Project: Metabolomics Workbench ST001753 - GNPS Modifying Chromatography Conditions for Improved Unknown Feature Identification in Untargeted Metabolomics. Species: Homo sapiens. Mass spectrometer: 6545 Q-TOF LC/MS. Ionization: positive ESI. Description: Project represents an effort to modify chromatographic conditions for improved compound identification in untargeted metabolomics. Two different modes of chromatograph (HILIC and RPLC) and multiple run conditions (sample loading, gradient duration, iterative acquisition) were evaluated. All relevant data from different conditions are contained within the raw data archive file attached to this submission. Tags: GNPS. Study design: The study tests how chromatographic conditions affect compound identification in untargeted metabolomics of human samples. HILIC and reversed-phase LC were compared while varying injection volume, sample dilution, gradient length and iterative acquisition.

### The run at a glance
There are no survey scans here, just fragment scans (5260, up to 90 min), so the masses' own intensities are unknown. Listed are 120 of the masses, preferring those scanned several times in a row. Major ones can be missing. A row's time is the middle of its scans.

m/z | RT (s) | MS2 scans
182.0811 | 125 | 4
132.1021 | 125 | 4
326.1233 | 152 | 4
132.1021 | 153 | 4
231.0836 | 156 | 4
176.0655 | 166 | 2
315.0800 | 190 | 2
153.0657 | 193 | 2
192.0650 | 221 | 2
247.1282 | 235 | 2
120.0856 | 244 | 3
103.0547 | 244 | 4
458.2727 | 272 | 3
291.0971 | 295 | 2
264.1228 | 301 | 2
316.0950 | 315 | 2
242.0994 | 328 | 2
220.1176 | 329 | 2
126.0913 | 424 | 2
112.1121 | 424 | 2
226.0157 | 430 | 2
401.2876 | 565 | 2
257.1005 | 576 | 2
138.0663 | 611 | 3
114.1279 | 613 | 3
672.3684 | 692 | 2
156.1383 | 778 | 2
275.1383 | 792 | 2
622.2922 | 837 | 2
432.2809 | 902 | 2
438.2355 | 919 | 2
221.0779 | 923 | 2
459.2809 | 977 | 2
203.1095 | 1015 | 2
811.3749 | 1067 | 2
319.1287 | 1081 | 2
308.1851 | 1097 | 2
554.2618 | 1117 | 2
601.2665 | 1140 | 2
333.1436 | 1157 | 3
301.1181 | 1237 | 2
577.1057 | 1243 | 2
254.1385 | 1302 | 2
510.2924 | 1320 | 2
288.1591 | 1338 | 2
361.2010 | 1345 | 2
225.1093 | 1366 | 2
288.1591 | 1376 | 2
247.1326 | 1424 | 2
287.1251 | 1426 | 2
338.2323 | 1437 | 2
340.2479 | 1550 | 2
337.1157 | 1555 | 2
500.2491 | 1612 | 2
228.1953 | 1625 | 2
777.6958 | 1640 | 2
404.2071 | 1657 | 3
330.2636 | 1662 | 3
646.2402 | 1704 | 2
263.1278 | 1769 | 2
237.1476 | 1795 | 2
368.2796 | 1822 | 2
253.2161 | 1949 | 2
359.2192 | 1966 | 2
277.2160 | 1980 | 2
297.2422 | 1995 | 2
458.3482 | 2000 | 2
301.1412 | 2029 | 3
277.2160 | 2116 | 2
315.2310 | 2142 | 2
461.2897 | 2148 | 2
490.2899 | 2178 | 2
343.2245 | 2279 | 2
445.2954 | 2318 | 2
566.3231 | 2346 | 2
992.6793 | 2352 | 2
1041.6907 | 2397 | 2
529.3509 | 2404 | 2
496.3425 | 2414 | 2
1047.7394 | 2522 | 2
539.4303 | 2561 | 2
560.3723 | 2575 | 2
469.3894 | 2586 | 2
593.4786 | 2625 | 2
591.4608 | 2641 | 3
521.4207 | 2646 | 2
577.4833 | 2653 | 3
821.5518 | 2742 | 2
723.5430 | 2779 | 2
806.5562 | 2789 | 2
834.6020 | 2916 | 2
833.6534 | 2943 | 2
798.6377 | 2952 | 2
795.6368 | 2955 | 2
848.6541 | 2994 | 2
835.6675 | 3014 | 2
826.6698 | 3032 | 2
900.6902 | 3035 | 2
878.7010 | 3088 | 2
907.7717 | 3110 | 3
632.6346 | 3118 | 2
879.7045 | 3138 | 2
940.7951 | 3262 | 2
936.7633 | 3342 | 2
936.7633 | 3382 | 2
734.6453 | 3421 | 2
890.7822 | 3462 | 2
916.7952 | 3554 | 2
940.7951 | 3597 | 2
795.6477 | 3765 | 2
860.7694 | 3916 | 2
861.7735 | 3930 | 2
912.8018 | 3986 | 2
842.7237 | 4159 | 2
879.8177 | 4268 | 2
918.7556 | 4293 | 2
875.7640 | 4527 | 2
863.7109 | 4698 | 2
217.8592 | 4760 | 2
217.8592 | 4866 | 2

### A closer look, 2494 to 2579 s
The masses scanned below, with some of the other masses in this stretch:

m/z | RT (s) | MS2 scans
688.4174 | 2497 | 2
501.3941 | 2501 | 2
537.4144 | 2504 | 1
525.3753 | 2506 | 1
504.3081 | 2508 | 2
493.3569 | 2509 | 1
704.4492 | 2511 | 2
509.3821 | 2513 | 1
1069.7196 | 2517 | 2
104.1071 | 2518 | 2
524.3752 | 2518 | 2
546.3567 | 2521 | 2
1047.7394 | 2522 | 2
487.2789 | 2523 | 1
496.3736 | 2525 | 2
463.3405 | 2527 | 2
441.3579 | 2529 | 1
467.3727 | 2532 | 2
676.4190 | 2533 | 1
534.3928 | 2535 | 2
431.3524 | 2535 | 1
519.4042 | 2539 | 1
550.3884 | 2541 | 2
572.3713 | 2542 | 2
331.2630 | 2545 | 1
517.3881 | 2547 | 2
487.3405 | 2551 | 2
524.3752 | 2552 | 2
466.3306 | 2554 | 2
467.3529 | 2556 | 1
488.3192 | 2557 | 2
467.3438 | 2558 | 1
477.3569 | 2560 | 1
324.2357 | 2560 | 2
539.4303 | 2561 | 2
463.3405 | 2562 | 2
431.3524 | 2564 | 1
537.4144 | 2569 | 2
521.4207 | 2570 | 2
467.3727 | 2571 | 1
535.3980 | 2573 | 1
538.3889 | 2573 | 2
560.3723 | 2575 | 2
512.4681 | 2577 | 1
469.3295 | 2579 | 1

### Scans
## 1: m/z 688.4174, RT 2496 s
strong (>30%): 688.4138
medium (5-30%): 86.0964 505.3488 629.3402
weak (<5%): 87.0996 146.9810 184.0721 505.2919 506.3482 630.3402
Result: A weak lead: PC 25:1;O2, C33H64NO10P, [M+Na]+.
Fragment ions:
  688.4138: C33H64NNaO10P+ precursor
  629.3402: C30H55NaO10P+ loss of C3H9N
  86.0964: C5H12N+

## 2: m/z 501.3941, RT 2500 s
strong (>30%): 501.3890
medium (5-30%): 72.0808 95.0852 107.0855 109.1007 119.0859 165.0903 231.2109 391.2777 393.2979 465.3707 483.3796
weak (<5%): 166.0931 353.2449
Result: Losses from the precursor: 2 H2O to 465.3707. By mass alone: 119.0859 C9H11+, 109.1007 C8H13+, 107.0855 C8H11+, 95.0852 C7H11+, 72.0808 C4H10N+.

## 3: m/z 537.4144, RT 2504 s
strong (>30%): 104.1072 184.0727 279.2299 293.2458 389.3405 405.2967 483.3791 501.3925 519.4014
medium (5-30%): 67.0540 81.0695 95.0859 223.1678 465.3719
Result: Losses from the precursor: H2O to 519.4014, 2 H2O to 501.3925. By mass alone: 104.1072 C5H14NO+, 95.0859 C7H11+, 81.0695 C6H9+, 67.0540 C5H7+.

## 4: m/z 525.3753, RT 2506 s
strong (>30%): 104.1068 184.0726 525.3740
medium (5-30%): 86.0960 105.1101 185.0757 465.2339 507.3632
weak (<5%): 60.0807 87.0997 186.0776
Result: Losses from the precursor: H2O to 507.3632. By mass alone: 104.1068 C5H14NO+, 86.0960 C5H12N+.

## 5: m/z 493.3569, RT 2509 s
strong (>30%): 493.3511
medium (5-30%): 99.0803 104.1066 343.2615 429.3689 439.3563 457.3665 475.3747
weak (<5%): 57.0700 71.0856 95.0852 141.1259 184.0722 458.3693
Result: By mass alone: 104.1066 C5H14NO+, 99.0803 C6H11O+, 95.0852 C7H11+, 71.0856 C5H11+, 57.0700 C4H9+.

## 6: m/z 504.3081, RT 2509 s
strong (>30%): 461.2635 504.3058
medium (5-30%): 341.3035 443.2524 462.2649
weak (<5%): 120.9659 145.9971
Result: Lipid LPE 18:0 (C23H48NO7P, [M+Na]+), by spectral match. Compound class: lysophosphatidylethanolamine.
Fragment ions:
  504.3058: C23H48NNaO7P+ precursor
  461.2635: C21H43NaO7P+ loss of C2H5N
  443.2524: C21H41NaO6P+ loss of C2H7NO
  341.3035: C21H41O3+ loss of C2H7NNaO4P
  145.9971: C2H6NNaO3P+

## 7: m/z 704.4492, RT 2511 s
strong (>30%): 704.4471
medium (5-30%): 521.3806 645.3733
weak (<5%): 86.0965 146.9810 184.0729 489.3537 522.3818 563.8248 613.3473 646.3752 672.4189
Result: Losses from the precursor: C3H9N to 645.3733. By mass alone: 86.0965 C5H12N+.

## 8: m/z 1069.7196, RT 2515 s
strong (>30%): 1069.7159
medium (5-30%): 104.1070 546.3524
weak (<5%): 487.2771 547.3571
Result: Composition C52H108N2NaO14P2+; not identified further.

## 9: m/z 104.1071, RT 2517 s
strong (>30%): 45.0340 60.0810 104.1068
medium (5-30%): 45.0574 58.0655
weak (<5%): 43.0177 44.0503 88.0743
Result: [M]+ of C5H14NO; probably Choline, C[N+](C)(C)CCO or a near isomer. Class: Organonitrogen compounds.
Fragment ions:
  104.1068: C5H14NO+ precursor
  60.0810: C3H10N+ loss of C2H4O
  58.0655: C3H8N+ loss of C2H6O
  45.0340: C2H5O+ loss of C3H9N
Chance of each structure for C5H14NO [M]+:
  Choline, C[N+](C)(C)CCO, p=0.48
  none of these, p=0.52

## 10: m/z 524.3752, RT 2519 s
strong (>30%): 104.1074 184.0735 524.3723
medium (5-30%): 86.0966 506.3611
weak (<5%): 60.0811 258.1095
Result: Tentative formulas, best first: C33H50NO4+, score 0.76. If right, neutral C33H49NO4, [M+H]+. If C33H50NO4+: peaks explained: 506.3611 C33H48NO3+, 104.1074 C5H14NO+, 86.0966 C5H12N+.

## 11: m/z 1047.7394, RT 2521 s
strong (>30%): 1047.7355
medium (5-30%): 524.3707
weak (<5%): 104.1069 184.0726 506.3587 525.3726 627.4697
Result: Composition C52H109N2O14P2+; not identified further.

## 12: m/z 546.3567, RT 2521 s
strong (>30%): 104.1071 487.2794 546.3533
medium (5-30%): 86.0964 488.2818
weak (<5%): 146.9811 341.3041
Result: A weak lead: LPC 18:0, C26H54NO7P, [M+Na]+.
Fragment ions:
  546.3533: C26H54NNaO7P+ precursor
  487.2794: C23H45NaO7P+ loss of C3H9N
  146.9811: C2H5NaO4P+
  104.1071: C5H14NO+
  86.0964: C5H12N+

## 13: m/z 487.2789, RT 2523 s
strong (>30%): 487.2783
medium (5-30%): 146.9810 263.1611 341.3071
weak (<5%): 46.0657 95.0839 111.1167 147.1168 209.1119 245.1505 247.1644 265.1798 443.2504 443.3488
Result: Composition C23H45NaO7P+; not identified further. Class: Glycerophospholipids.
Fragment ions:
  487.2783: C23H45NaO7P+ precursor
  443.2504: C21H41NaO6P+ loss of C2H4O
  265.1798: C16H25O3+
  263.1611: C14H24NaO3+
  147.1168: C11H15+
  146.9810: C2H5NaO4P+
  111.1167: C8H15+

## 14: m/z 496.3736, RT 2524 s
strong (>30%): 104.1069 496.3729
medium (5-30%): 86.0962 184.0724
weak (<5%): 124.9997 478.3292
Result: Probably LPC O-17:0, C25H54NO6P, as [M+H]+.
Fragment ions:
  496.3729: C25H55NO6P+ precursor
  184.0724: C5H15NO4P+
  104.1069: C5H14NO+
  86.0962: C5H12N+

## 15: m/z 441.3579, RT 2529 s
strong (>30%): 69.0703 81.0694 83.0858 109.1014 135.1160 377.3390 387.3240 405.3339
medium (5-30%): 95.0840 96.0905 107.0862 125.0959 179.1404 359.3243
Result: Best ion formula, uncertain: C26H49O5+.
Fragment ions:
  405.3339: C26H45O3+ loss of 2 H2O
  387.3240: C26H43O2+ loss of 3 H2O
  377.3390: C25H45O2+ loss of CH2O2 + H2O
  135.1160: C10H15+
  125.0959: C8H13O+
  109.1014: C8H13+
  107.0862: C8H11+
  83.0858: C6H11+
  81.0694: C6H9+
  69.0703: C5H9+

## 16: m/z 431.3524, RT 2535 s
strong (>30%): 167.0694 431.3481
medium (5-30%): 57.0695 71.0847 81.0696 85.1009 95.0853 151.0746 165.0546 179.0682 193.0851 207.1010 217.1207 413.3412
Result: Composition C28H47O3+; not identified further. Class: Prenol lipids.
Fragment ions:
  431.3481: C28H47O3+ precursor
  413.3412: C28H45O2+ loss of H2O
  217.1207: C14H17O2+
  207.1010: C12H15O3+
  193.0851: C11H13O3+
  167.0694: C9H11O3+
  165.0546: C9H9O3+
  151.0746: C9H11O2+
  95.0853: C7H11+
  85.1009: C6H13+
  81.0696: C6H9+
  71.0847: C5H11+
  57.0695: C4H9+

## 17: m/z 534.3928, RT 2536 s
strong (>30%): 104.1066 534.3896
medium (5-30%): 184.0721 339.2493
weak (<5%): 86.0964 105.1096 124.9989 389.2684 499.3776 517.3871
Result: Composition C28H57NO6P+; not identified further. Class: Glycerophospholipids.
Fragment ions:
  534.3896: C28H57NO6P+ precursor
  184.0721: C5H15NO4P+
  104.1066: C5H14NO+
  86.0964: C5H12N+

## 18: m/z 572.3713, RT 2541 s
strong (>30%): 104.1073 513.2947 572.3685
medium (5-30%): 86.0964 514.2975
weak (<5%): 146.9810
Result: Likely formula C28H56NO7P ([M+Na]+, ion C28H56NNaO7P+). Class: Glycerophospholipids.
Fragment ions:
  572.3685: C28H56NNaO7P+ precursor
  513.2947: C25H47NaO7P+ loss of C3H9N
  104.1073: C5H14NO+
  86.0964: C5H12N+

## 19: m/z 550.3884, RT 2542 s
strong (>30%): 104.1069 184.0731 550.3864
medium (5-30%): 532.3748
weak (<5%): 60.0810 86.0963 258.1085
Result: Elutes with scan 18, and the two masses fit one molecule, C28H56NO7P, as [M+Na]+ there and [M+H]+ here. Fragments are those of a lysophosphatidylcholine. Mass fits LPC 20:1, C28H56NO7P, as [M+H]+.
Fragment ions:
  550.3864: C28H57NO7P+ precursor
  532.3748: C28H55NO6P+ loss of H2O
  184.0731: C5H15NO4P+
  104.1069: C5H14NO+
  86.0963: C5H12N+

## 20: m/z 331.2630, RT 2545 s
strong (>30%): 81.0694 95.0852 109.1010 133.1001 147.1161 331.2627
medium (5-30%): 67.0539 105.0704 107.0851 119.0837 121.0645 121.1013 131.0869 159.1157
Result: A weak lead: FA 22:4;O, C22H36O3, [M+H-H2O]+.
Fragment ions:
  331.2627: C22H35O2+ precursor
  159.1157: C12H15+ loss of C10H20O2
  147.1161: C11H15+ loss of C11H20O2
  133.1001: C10H13+ loss of C12H22O2
  121.1013: C9H13+
  121.0645: C8H9O+
  109.1010: C8H13+
  107.0851: C8H11+
  105.0704: C8H9+
  95.0852: C7H11+
  81.0694: C6H9+
  67.0539: C5H7+

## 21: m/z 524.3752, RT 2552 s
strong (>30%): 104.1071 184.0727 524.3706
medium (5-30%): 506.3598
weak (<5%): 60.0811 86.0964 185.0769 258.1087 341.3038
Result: Tentative formulas, best first: C33H50NO4+, score 0.26. By mass alone: 104.1071 C5H14NO+.

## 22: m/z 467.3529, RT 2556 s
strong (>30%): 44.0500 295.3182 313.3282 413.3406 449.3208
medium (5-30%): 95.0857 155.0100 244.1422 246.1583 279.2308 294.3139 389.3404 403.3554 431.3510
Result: By mass alone: 95.0857 C7H11+, 44.0500 C2H6N+.

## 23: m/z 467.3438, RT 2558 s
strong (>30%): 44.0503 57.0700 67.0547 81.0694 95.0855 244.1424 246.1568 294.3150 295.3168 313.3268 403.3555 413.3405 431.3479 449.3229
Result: By mass alone: 95.0855 C7H11+, 81.0694 C6H9+, 67.0547 C5H7+, 57.0700 C4H9+.

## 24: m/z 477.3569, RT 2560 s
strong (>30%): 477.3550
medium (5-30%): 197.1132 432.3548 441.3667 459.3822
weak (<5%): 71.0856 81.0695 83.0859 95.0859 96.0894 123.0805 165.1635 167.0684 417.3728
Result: By mass alone: 165.1635 C12H21+, 123.0805 C8H11O+, 95.0859 C7H11+, 83.0859 C6H11+, 81.0695 C6H9+, 71.0856 C5H11+.

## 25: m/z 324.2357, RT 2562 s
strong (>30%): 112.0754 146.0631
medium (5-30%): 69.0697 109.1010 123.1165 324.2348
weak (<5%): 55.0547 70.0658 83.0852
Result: Best ion formula, uncertain: C19H34NOS+.
Fragment ions:
  324.2348: C19H34NOS+ precursor
  146.0631: C6H12NOS+ loss of C13H22
  123.1165: C9H15+
  112.0754: C6H10NO+
  109.1010: C8H13+
  83.0852: C6H11+
  69.0697: C5H9+

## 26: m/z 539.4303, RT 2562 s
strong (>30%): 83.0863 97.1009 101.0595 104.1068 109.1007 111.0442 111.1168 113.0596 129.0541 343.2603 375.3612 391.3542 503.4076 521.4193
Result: Losses from the precursor: H2O to 521.4193, 2 H2O to 503.4076. By mass alone: 113.0596 C6H9O2+, 111.1168 C8H15+, 111.0442 C6H7O2+, 109.1007 C8H13+, 104.1068 C5H14NO+, 101.0595 C5H9O2+, 97.1009 C7H13+.

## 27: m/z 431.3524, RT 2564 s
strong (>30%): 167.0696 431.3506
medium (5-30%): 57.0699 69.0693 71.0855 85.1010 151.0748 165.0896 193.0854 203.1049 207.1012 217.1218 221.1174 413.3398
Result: Composition C28H47O3+; not identified further. Class: Prenol lipids.
Fragment ions:
  431.3506: C28H47O3+ precursor
  413.3398: C28H45O2+ loss of H2O
  221.1174: C13H17O3+
  217.1218: C14H17O2+
  207.1012: C12H15O3+
  193.0854: C11H13O3+
  167.0696: C9H11O3+
  151.0748: C9H11O2+
  85.1010: C6H13+
  71.0855: C5H11+
  69.0693: C5H9+
  57.0699: C4H9+

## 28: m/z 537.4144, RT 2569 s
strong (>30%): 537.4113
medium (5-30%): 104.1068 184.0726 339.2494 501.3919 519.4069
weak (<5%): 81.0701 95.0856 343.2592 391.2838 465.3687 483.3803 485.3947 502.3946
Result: Losses from the precursor: 2 H2O to 501.3919, 3 H2O to 483.3803. By mass alone: 104.1068 C5H14NO+, 95.0856 C7H11+, 81.0701 C6H9+.

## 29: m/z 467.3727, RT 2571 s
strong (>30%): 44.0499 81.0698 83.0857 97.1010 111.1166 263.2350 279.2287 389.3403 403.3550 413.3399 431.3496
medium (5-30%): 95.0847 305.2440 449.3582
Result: Best ion formula, uncertain: C28H51O5+.
Fragment ions:
  431.3496: C28H47O3+ loss of 2 H2O
  413.3399: C28H45O2+ loss of 3 H2O
  403.3550: C27H47O2+ loss of CH2O2 + H2O
  389.3403: C26H45O2+ loss of C2H6O3
  263.2350: C18H31O+
  111.1166: C8H15+
  97.1010: C7H13+
  95.0847: C7H11+
  83.0857: C6H11+
  81.0698: C6H9+
Chance of each structure for C28H50O5 [M+H]+:
  CC(C)C(C)CCC(C)C1CC(O)C2C3C(O)C(O)C4(O)CC(O)CCC4(C)C3CCC12C, p=0.08
  CC(C)C(C)CCC(C)C1CCC2C3CC(O)C4(O)CC(O)CC(O)C4(C)C3C(O)CC12C, p=0.03
  none of these, p=0.89

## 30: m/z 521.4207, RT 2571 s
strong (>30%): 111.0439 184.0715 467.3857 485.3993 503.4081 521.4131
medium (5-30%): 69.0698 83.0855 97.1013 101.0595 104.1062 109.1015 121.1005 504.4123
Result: Losses from the precursor: H2O to 503.4081, 2 H2O to 485.3993. By mass alone: 121.1005 C9H13+, 111.0439 C6H7O2+, 109.1015 C8H13+, 104.1062 C5H14NO+, 101.0595 C5H9O2+, 97.1013 C7H13+, 83.0855 C6H11+, 69.0698 C5H9+.

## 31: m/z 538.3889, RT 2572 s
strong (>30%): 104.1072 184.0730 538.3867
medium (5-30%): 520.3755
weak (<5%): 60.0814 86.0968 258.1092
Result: lysophosphatidylcholine; LPC 19:0; C27H56NO7P; [M+H]+. The spectrum gives chain length, not branching or attachment site.
Fragment ions:
  538.3867: C27H57NO7P+ precursor
  520.3755: C27H55NO6P+ loss of H2O
  184.0730: C5H15NO4P+
  104.1072: C5H14NO+
  86.0968: C5H12N+

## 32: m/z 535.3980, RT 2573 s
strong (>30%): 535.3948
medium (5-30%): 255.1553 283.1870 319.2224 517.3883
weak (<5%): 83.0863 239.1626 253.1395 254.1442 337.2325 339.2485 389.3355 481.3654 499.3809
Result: No confident match or formula.

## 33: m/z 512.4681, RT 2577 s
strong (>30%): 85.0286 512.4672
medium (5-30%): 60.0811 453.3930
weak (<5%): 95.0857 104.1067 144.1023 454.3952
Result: Fragments are those of a acylcarnitine. Mass fits CAR 24:0, C31H61NO4, as [M+H]+.
Fragment ions:
  512.4672: C31H62NO4+ precursor
  453.3930: C28H53O4+ loss of C3H9N
  104.1067: C5H14NO+
  85.0286: C4H5O2+
  60.0811: C3H10N+

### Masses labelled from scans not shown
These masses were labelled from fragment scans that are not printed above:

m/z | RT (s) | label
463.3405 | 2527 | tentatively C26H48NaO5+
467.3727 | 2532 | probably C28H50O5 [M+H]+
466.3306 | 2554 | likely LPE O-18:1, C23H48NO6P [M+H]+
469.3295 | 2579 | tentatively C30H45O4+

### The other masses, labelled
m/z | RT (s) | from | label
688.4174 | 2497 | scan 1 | tentatively PC 25:1;O2, C33H64NO10P [M+Na]+
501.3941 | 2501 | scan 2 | unassigned
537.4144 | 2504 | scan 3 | unassigned
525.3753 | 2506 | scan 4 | unassigned
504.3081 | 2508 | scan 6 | putatively LPE 18:0, C23H48NO7P [M+Na]+
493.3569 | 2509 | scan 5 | unassigned
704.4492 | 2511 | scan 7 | unassigned
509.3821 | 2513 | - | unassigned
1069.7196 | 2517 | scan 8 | probably C52H108N2NaO14P2+
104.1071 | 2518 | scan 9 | likely Choline or an isomer, C5H14NO [M]+
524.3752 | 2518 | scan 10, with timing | probably [M+H]+ of the molecule that gives 546.3567 (tentatively LPC 18:0)
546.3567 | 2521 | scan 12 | tentatively LPC 18:0, C26H54NO7P [M+Na]+
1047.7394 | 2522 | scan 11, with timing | probably [2M+H]+ of the molecule that gives 546.3567 (tentatively LPC 18:0)
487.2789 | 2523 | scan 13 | C23H45NaO7P+
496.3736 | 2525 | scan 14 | likely LPC O-17:0, C25H54NO6P [M+H]+
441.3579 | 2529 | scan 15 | tentatively C26H49O5+
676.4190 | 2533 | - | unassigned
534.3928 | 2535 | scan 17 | C28H57NO6P+
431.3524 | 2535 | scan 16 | C28H47O3+
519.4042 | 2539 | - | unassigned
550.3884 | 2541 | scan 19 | LPC 20:1, C28H56NO7P [M+H]+
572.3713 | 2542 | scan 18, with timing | probably [M+Na]+ of the molecule that gives 550.3884 (LPC 20:1)
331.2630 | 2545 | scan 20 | tentatively FA 22:4;O, C22H36O3 [M+H-H2O]+
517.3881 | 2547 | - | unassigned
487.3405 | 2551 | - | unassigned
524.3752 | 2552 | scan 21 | unassigned
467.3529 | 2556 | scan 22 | unassigned
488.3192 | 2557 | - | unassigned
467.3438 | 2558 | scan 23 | unassigned
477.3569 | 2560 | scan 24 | unassigned
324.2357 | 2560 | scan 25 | tentatively C19H34NOS+
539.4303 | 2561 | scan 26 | unassigned
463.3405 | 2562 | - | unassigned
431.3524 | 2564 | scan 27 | C28H47O3+
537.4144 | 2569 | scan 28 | unassigned
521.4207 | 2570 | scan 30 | unassigned
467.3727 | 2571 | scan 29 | tentatively C28H51O5+
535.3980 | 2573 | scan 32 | unassigned
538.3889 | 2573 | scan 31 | LPC 19:0, C27H56NO7P [M+H]+
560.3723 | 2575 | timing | probably [M+Na]+ of the molecule that gives 538.3889 (LPC 19:0)
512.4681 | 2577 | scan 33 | CAR 24:0, C31H61NO4 [M+H]+

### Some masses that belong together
- At 2521 s, 3 masses probably come from one molecule, tentatively LPC 18:0 (C26H54NO7P): 546.3567 [M+Na]+, 524.3752 [M+H]+ and 1047.7394 [2M+H]+.
- At 2541 s, 2 masses probably come from one molecule, LPC 20:1 (C28H56NO7P): 550.3884 [M+H]+ and 572.3713 [M+Na]+.
- At 2573 s, 2 masses probably come from one molecule, LPC 19:0 (C27H56NO7P): 538.3889 [M+H]+ and 560.3723 [M+Na]+.